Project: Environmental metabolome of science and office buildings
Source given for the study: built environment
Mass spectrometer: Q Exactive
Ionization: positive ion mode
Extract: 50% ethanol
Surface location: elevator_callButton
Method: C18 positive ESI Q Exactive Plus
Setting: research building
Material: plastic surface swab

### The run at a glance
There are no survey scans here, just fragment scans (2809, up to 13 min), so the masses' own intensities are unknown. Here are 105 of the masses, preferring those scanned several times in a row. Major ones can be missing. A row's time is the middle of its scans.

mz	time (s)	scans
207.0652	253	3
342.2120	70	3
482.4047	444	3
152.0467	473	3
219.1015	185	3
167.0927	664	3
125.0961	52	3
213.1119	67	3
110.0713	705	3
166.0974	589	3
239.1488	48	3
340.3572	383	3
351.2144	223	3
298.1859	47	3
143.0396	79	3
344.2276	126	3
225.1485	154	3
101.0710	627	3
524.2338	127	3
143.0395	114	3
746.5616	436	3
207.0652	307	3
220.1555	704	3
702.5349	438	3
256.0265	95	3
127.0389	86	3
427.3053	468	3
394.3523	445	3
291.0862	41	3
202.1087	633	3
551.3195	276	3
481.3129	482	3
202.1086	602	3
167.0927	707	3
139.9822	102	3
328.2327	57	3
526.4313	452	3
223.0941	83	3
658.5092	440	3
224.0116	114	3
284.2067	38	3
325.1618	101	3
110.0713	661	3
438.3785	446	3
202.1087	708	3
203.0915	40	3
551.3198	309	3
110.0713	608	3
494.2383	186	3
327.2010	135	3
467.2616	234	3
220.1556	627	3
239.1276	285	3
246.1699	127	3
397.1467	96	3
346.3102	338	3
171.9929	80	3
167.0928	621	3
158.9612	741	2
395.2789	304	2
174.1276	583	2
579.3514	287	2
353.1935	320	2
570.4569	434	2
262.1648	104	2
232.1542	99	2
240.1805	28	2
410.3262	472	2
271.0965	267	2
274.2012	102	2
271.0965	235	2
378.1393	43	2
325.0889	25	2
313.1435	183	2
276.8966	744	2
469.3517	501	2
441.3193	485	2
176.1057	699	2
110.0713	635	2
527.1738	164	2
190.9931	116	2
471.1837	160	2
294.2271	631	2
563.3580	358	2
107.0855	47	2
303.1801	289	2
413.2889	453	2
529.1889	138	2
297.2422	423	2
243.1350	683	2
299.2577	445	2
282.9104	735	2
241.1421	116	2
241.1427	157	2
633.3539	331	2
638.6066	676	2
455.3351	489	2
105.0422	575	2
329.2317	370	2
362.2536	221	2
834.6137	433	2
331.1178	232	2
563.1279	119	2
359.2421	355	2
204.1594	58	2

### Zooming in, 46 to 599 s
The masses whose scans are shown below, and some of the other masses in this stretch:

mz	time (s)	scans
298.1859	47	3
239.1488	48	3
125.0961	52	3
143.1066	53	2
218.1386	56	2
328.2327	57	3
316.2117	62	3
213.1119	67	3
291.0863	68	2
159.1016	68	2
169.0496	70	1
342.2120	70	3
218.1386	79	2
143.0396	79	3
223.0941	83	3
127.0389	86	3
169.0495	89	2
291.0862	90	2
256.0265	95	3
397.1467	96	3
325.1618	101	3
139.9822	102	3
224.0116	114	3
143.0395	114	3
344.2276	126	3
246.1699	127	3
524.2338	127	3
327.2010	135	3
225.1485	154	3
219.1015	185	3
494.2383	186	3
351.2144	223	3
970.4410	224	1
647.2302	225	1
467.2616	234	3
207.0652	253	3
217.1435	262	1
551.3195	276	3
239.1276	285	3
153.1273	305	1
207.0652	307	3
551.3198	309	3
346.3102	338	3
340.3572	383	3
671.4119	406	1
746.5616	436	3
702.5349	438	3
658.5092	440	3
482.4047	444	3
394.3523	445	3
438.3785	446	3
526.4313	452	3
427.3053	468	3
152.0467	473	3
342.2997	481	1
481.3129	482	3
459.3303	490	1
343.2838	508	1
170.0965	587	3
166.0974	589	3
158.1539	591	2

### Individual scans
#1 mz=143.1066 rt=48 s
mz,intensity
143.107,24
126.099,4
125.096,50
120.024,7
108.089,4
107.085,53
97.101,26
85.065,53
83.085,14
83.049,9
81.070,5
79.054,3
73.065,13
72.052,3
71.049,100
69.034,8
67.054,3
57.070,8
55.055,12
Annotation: Composition C8H15O2+; not identified further.
Assigned peaks:
  143.107 = C8H15O2+ (precursor)
  125.096 = C8H13O+ (loss of H2O)
  107.085 = C8H11+ (loss of 2 H2O)
  97.101 = C7H13+ (loss of CH2O2)
  85.065 = C5H9O+ (loss of C3H6O)
  83.085 = C6H11+ (loss of C2H4O2)
  83.049 = C5H7O+ (loss of C3H8O)
  81.070 = C6H9+ (loss of C2H6O2)
  73.065 = C4H9O+ (loss of C4H6O)
  71.049 = C4H7O+ (loss of C4H8O)
  69.034 = C4H5O+ (loss of C4H10O)
  57.070 = C4H9+ (loss of C4H6O2)
  55.055 = C4H7+ (loss of C4H8O2)

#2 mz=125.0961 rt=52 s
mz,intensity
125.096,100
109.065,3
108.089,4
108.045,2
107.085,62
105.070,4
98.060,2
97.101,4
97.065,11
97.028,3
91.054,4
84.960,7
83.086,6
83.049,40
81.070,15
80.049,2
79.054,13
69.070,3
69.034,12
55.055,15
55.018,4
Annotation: Composition C8H13O+; not identified further. May be an in-source fragment.
Assigned peaks:
  125.096 = C8H13O+ (precursor)
  109.065 = C7H9O+ (loss of CH4)
  107.085 = C8H11+ (loss of H2O)
  97.101 = C7H13+ (loss of CO)
  97.065 = C6H9O+ (loss of C2H4)
  91.054 = C7H7+
  83.086 = C6H11+ (loss of C2H2O)
  83.049 = C5H7O+ (loss of C3H6)
  81.070 = C6H9+ (loss of C2H4O)
  79.054 = C6H7+ (loss of C2H6O)
  69.070 = C5H9+ (loss of C3H4O)
  69.034 = C4H5O+ (loss of C4H8)
  55.055 = C4H7+ (loss of C4H6O)
  55.018 = C3H3O+ (loss of C5H10)

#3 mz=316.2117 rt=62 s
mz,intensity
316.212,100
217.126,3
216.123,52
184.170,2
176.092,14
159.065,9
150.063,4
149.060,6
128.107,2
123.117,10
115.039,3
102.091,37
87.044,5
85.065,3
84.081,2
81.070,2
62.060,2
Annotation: C16H30NO5+; most likely C16H29NO5 as [M+H]+. No structure assigned.
Assigned peaks:
  316.212 = C16H30NO5+ (precursor)
  216.123 = C10H18NO4+
  176.092 = C7H14NO4+
  159.065 = C7H11O4+
  149.060 = C9H9O2+
  123.117 = C9H15+
  115.039 = C5H7O3+
  102.091 = C5H12NO+
  87.044 = C4H7O2+
  85.065 = C5H9O+
  84.081 = C5H10N+
  81.070 = C6H9+
  62.060 = C2H8NO+
Candidates for C16H29NO5 [M+H]+, with the chance of each:
  0.49 COC(=O)CCC(=O)OCCN1C(C)(C)CC(O)CC1(C)C
  0.06 C=C(CC(=O)OC)OOCCN1C(C)(C)CC(O)CC1(C)C
  0.03 COC(=O)CCC(=O)OCCN1C(C)(C)CCC(O)C1(C)C
  0.42 none of these

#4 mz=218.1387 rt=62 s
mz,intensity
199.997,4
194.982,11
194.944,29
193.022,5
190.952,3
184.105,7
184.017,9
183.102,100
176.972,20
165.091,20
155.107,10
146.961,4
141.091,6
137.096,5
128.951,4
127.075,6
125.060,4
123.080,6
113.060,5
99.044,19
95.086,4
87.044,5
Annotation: C10H20NO4+; most likely C10H16O4 as [M+NH4]+. No structure assigned.
Assigned peaks:
  183.102 = C10H15O3+ (loss of H2O + NH3)
  165.091 = C10H13O2+ (loss of 2 H2O + NH3)
  155.107 = C9H15O2+ (loss of CH5NO2)
  141.091 = C8H13O2+ (loss of C2H7NO2)
  137.096 = C9H13O+
  127.075 = C7H11O2+ (loss of C3H9NO2)
  125.060 = C7H9O2+
  123.080 = C8H11O+
  113.060 = C6H9O2+
  99.044 = C5H7O2+
  95.086 = C7H11+
  87.044 = C4H7O2+

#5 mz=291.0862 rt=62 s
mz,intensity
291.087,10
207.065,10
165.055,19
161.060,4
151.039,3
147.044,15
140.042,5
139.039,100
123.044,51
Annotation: Putatively epicatechin (C15H14O6, [M+H]+): Oc1cc(O)c2c(c1)OC(c1ccc(O)c(O)c1)C(O)C2 Alternative with the same formula: 3`,4,4`,5,7-Pentahydroxyflavan (Oc1cc(O)c2c(c1)OC(c1ccc(O)c(O)c1)CC2O). Compound class: Phenylpropanoids and polyketides / Flavonoids.
Assigned peaks:
  291.087 = C15H15O6+ (precursor)
  207.065 = C11H11O4+ (loss of C4H4O2)
  165.055 = C9H9O3+
  161.060 = C10H9O2+
  151.039 = C8H7O3+
  147.044 = C9H7O2+
  139.039 = C7H7O3+
  123.044 = C7H7O2+

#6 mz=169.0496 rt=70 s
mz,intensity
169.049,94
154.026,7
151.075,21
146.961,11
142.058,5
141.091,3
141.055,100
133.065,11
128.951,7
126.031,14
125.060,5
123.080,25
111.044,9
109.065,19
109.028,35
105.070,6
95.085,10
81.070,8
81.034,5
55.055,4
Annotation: C8H9O4+; most likely C8H8O4 as [M+H]+. No structure assigned.
Assigned peaks:
  169.049 = C8H9O4+ (precursor)
  141.055 = C7H9O3+ (loss of CO)
  126.031 = C6H6O3+•
  125.060 = C7H9O2+ (loss of CO2)
  111.044 = C6H7O2+ (loss of C2H2O2)
  109.028 = C6H5O2+ (loss of C2H4O2)
  81.070 = C6H9+ (loss of C2O4)
  81.034 = C5H5O+ (loss of C3H4O3)
Candidates for C8H8O4 [M+H]+, with the chance of each:
  0.18 2,6-Dimethoxyquinone, COC1=CC(=O)C=C(OC)C1=O
  0.14 2,5-Dimethoxy-1,4-benzoquinone, COC1=CC(=O)C(OC)=CC1=O
  0.05 4,5-dimethoxycyclohexa-3,5-diene-1,2-dione, COC1=CC(=O)C(=O)C=C1OC
  0.04 3,5-dimethoxycyclohexa-3,5-diene-1,2-dione, COC1=CC(=O)C(=O)C(OC)=C1
  0.59 none of these

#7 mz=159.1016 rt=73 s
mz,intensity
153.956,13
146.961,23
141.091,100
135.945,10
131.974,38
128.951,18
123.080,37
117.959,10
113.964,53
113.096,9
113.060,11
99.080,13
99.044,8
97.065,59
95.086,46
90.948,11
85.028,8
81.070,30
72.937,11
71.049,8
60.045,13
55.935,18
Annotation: C8H15O3+; most likely C8H14O3 as [M+H]+. No structure assigned.
Assigned peaks:
  141.091 = C8H13O2+ (loss of H2O)
  123.080 = C8H11O+ (loss of 2 H2O)
  113.096 = C7H13O+ (loss of CH2O2)
  113.060 = C6H9O2+ (loss of C2H6O)
  99.080 = C6H11O+ (loss of C2H4O2)
  99.044 = C5H7O2+ (loss of C3H8O)
  97.065 = C6H9O+ (loss of C2H6O2)
  95.086 = C7H11+ (loss of CH2O2 + H2O)
  85.028 = C4H5O2+ (loss of C4H10O)
  81.070 = C6H9+ (loss of C2H6O3)
  71.049 = C4H7O+ (loss of C4H8O2)

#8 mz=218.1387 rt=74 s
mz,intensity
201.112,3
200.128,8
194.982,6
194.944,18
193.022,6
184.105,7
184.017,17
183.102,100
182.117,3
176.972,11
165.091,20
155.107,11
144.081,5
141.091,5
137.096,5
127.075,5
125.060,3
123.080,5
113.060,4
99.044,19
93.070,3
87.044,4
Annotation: C10H20NO4+; most likely C10H16O4 as [M+NH4]+. No structure assigned.
Assigned peaks:
  200.128 = C10H18NO3+ (loss of H2O)
  183.102 = C10H15O3+ (loss of H2O + NH3)
  165.091 = C10H13O2+ (loss of 2 H2O + NH3)
  155.107 = C9H15O2+ (loss of CH5NO2)
  141.091 = C8H13O2+ (loss of C2H7NO2)
  137.096 = C9H13O+
  127.075 = C7H11O2+ (loss of C3H9NO2)
  123.080 = C8H11O+
  99.044 = C5H7O2+
  87.044 = C4H7O2+

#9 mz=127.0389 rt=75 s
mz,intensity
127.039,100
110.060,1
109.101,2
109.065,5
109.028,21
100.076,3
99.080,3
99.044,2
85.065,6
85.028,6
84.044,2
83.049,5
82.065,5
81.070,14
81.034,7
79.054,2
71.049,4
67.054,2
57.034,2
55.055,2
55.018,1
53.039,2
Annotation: Composition C6H7O3+; not identified further.
Assigned peaks:
  127.039 = C6H7O3+ (precursor)
  109.028 = C6H5O2+ (loss of H2O)
  99.044 = C5H7O2+ (loss of CO)
  85.028 = C4H5O2+ (loss of C2H2O)
  83.049 = C5H7O+ (loss of CO2)
  81.034 = C5H5O+ (loss of CH2O2)
  71.049 = C4H7O+ (loss of C2O2)
  57.034 = C3H5O+ (loss of C3H2O2)
  55.055 = C4H7+ (loss of C2O3)
  55.018 = C3H3O+ (loss of C3H4O2)
  53.039 = C4H5+ (loss of C2H2O3)

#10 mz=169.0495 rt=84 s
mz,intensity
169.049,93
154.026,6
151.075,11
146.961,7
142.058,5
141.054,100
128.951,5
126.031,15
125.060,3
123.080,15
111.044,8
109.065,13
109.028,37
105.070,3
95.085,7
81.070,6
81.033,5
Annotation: Composition C8H9O4+; not identified further.
Assigned peaks:
  169.049 = C8H9O4+ (precursor)
  141.054 = C7H9O3+ (loss of CO)
  126.031 = C6H6O3+•
  111.044 = C6H7O2+ (loss of C2H2O2)
  109.028 = C6H5O2+ (loss of C2H4O2)
  81.070 = C6H9+ (loss of C2O4)
  81.033 = C5H5O+ (loss of C3H4O3)

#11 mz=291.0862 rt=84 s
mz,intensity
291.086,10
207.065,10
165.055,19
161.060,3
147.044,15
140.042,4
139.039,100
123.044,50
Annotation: epicatechin, C15H14O6, [M+H]+, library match (level 2). SMILES Oc1cc(O)c2c(c1)OC(c1ccc(O)c(O)c1)C(O)C2 Ambiguous: 3`,4,4`,5,7-Pentahydroxyflavan (Oc1cc(O)c2c(c1)OC(c1ccc(O)c(O)c1)CC2O) fits too. (Phenylpropanoids and polyketides / Flavonoids).
Assigned peaks:
  291.086 = C15H15O6+ (precursor)
  207.065 = C11H11O4+ (loss of C4H4O2)
  165.055 = C9H9O3+
  161.060 = C10H9O2+
  147.044 = C9H7O2+
  139.039 = C7H7O3+
  123.044 = C7H7O2+

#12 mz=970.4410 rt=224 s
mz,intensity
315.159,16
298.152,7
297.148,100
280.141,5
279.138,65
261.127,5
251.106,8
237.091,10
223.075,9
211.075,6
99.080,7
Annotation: Best ion formula, uncertain: C50H68NO18+. Another ion of the same compound would help confirm this.
Assigned peaks:
  315.159 = C19H23O4+
  297.148 = C19H21O3+
  279.138 = C19H19O2+
  261.127 = C19H17O+
  251.106 = C17H15O2+
  237.091 = C16H13O2+
  223.075 = C15H11O2+
  211.075 = C14H11O2+
  99.080 = C6H11O+

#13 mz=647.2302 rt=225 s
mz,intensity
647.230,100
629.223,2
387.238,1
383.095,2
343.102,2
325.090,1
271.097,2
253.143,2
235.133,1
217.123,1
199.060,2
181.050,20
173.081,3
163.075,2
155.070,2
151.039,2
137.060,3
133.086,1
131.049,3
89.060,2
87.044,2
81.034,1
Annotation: C30H40NaO14+; most likely C30H40O14 as [M+Na]+. No structure assigned.
Assigned peaks:
  647.230 = C30H40NaO14+ (precursor)
  387.238 = C20H35O7+
  383.095 = C15H20NaO10+
  343.102 = C15H19O9+
  271.097 = C16H15O4+
  253.143 = C14H21O4+
  235.133 = C14H19O3+
  199.060 = C9H11O5+
  181.050 = C9H9O4+
  173.081 = C8H13O4+
  163.075 = C10H11O2+
  155.070 = C8H11O3+
  151.039 = C8H7O3+
  137.060 = C8H9O2+
  133.086 = C6H13O3+
  131.049 = C9H7O+
  89.060 = C4H9O2+
  87.044 = C4H7O2+
Candidates for C30H40O14 [M+Na]+, with the chance of each:
  0.40 COc1cc(C(=O)OCC2OC(OC3CC4(C)COC(C)(C3)C4(O)C=CC(C)=CC(=O)O)C(O)C(O)C2O)cc(OC)c1O
  0.60 none of these

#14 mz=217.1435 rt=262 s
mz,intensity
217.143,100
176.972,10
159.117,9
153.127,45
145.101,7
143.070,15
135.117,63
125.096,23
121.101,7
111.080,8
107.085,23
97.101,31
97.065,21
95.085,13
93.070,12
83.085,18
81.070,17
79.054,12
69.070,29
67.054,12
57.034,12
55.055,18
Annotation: Composition C11H21O4+; not identified further.
Assigned peaks:
  217.143 = C11H21O4+ (precursor)
  153.127 = C10H17O+ (loss of CH2O2 + H2O)
  145.101 = C11H13+
  143.070 = C7H11O3+ (loss of C4H10O)
  135.117 = C10H15+
  125.096 = C8H13O+ (loss of C3H8O3)
  121.101 = C9H13+
  111.080 = C7H11O+
  107.085 = C8H11+
  97.101 = C7H13+
  97.065 = C6H9O+
  95.085 = C7H11+
  93.070 = C7H9+
  83.085 = C6H11+
  81.070 = C6H9+
  79.054 = C6H7+
  69.070 = C5H9+
  67.054 = C5H7+
  57.034 = C3H5O+
  55.055 = C4H7+

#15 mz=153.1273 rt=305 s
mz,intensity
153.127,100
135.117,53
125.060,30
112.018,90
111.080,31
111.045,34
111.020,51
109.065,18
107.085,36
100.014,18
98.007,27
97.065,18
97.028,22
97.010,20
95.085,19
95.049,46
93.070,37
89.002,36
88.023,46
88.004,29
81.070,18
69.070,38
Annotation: Composition C10H17O+; not identified further.

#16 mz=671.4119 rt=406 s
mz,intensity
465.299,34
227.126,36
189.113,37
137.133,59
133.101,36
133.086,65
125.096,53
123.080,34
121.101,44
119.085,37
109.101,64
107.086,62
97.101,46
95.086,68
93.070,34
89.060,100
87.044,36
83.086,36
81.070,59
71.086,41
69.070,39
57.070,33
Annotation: Fragments with one fitting formula: 137.133 C10H17+, 133.101 C10H13+, 133.086 C6H13O3+, 125.096 C8H13O+, 123.080 C8H11O+, 121.101 C9H13+, 119.085 C9H11+, 109.101 C8H13+, 107.086 C8H11+, 97.101 C7H13+, 95.086 C7H11+, 93.070 C7H9+, 89.060 C4H9O2+, 87.044 C4H7O2+, 83.086 C6H11+, 81.070 C6H9+, 71.086 C5H11+, 69.070 C5H9+, 57.070 C4H9+. Formula candidates: C37H60NaO9+ 0.17. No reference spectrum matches.

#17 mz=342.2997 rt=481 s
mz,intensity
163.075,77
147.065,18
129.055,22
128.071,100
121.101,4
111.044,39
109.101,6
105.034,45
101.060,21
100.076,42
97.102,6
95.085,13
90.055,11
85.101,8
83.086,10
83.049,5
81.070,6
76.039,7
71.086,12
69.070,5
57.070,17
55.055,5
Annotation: C20H40NO3+; most likely C20H39NO3 as [M+H]+. No structure assigned.
Assigned peaks:
  129.055 = C6H9O3+
  128.071 = C6H10NO2+
  111.044 = C6H7O2+
  109.101 = C8H13+
  105.034 = C7H5O+
  101.060 = C5H9O2+
  100.076 = C5H10NO+
  97.102 = C7H13+
  95.085 = C7H11+
  90.055 = C3H8NO2+
  85.101 = C6H13+
  83.086 = C6H11+
  83.049 = C5H7O+
  81.070 = C6H9+
  76.039 = C2H6NO2+
  71.086 = C5H11+
  69.070 = C5H9+
  57.070 = C4H9+
  55.055 = C4H7+
Candidates for C20H39NO3 [M+H]+, with the chance of each:
  0.07 CCCCCCCCCCCCCCOC(=O)CCCCC(N)=O (in silico)
  0.03 CCCCCCCCCCCCCCNC(=O)CCCCC(=O)O (in silico)
  0.90 none of these

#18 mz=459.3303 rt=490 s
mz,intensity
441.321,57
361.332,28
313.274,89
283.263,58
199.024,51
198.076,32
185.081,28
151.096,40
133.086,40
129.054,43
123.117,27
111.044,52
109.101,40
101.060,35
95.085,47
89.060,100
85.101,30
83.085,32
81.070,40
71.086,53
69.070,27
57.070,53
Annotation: Mass differences fit C6H10O4 to 313.274. Formula candidates: C25H47O7+ 0.87. The first would be C25H46O7 as [M+H]+. Under C25H47O7+: peaks explained: 441.321 C25H45O6+, 361.332 C21H45O4+, 313.274 C19H37O3+, 283.263 C18H35O2+, 185.081 C9H13O4+, 151.096 C6H15O4+, 129.054 C6H9O3+, 123.117 C9H15+, 111.044 C6H7O2+, 109.101 C8H13+, 101.060 C5H9O2+, 95.085 C7H11+, 85.101 C6H13+, 83.085 C6H11+, 81.070 C6H9+, 71.086 C5H11+, 69.070 C5H9+, 57.070 C4H9+. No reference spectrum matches.

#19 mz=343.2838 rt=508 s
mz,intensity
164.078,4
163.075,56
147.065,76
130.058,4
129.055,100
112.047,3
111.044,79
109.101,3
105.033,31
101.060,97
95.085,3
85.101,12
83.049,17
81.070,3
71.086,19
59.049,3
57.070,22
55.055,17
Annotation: C20H39O4+; most likely C20H38O4 as [M+H]+. No structure assigned. Likely class: Fatty Acyls.
Assigned peaks:
  147.065 = C6H11O4+
  129.055 = C6H9O3+
  111.044 = C6H7O2+
  105.033 = C7H5O+
  101.060 = C5H9O2+
  85.101 = C6H13+
  83.049 = C5H7O+
  71.086 = C5H11+
  57.070 = C4H9+
  55.055 = C4H7+
Candidates for C20H38O4 [M+H]+, with the chance of each:
  0.45 6-oxo-6-tetradecoxyhexanoic acid, CCCCCCCCCCCCCCOC(=O)CCCCC(=O)O
  0.05 6-(12-methyltridecoxy)-6-oxohexanoic acid, CC(C)CCCCCCCCCCCOC(=O)CCCCC(=O)O
  0.50 none of these

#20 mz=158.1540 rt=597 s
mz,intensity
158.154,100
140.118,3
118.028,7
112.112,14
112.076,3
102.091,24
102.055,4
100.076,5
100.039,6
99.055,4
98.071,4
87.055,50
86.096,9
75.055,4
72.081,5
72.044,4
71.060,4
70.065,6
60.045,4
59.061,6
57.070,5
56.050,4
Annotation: C9H20NO+; most likely C9H19NO as [M+H]+. No structure assigned.

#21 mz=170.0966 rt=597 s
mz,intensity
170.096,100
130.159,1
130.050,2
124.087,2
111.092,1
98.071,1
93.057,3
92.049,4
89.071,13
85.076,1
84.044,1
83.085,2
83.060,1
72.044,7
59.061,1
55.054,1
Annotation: Best ion formula, uncertain: C12H12N+.

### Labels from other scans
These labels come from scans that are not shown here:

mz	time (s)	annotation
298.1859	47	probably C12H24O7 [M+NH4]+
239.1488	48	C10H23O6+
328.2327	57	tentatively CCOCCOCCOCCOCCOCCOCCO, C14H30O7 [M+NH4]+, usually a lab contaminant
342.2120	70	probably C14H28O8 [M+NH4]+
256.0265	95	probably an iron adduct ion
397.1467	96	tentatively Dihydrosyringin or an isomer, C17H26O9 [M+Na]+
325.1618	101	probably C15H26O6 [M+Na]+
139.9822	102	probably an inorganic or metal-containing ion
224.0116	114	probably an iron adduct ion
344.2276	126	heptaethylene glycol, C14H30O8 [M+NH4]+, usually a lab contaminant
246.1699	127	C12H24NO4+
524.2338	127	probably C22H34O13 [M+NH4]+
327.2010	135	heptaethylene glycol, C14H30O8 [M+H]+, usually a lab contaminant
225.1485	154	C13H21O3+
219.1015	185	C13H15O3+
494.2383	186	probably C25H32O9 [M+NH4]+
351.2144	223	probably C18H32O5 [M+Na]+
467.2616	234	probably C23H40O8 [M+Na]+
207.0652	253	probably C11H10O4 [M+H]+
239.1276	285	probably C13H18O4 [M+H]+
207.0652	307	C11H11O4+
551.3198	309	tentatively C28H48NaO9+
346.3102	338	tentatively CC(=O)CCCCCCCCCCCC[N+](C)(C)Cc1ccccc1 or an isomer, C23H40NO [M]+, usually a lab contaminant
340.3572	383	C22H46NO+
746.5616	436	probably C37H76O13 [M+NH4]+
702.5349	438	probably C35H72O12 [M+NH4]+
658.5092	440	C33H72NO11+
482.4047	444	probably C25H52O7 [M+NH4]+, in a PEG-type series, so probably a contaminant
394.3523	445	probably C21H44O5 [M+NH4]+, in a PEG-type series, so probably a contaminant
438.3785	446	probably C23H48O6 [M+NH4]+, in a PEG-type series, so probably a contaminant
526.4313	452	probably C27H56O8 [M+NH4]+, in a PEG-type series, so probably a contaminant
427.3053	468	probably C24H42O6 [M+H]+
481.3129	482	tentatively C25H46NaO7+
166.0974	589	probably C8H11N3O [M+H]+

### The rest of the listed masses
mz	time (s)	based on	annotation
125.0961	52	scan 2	C8H13O+
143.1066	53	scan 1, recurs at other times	C8H15O2+ (perhaps background, or a peak's tail)
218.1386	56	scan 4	probably C10H16O4 [M+NH4]+
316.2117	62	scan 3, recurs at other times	probably C16H29NO5 [M+H]+ (perhaps background, or a peak's tail)
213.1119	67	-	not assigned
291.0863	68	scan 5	putatively epicatechin or an isomer, C15H14O6 [M+H]+
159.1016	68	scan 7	probably C8H14O3 [M+H]+
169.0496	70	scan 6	probably C8H8O4 [M+H]+
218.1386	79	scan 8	probably C10H16O4 [M+NH4]+
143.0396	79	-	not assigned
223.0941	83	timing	probably [M+Na]+ of the molecule that gives 218.1386 (C10H16O4)
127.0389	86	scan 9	C6H7O3+
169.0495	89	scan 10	C8H9O4+
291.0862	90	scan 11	putatively epicatechin or an isomer, C15H14O6 [M+H]+
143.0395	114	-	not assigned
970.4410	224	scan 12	tentatively C50H68NO18+
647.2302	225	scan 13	probably C30H40O14 [M+Na]+
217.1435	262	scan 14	C11H21O4+
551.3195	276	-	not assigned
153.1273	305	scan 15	probably C10H17O+
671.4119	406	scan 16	not assigned
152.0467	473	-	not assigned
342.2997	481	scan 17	probably C20H39NO3 [M+H]+
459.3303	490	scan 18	not assigned
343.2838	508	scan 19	probably C20H38O4 [M+H]+
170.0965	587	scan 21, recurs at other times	tentatively C12H12N+ (perhaps background, or a peak's tail)
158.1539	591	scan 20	probably C9H19NO [M+H]+

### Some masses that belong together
- At 79 s, 2 masses probably come from one molecule, C10H16O4: 218.1386 [M+NH4]+ and 223.0941 [M+Na]+.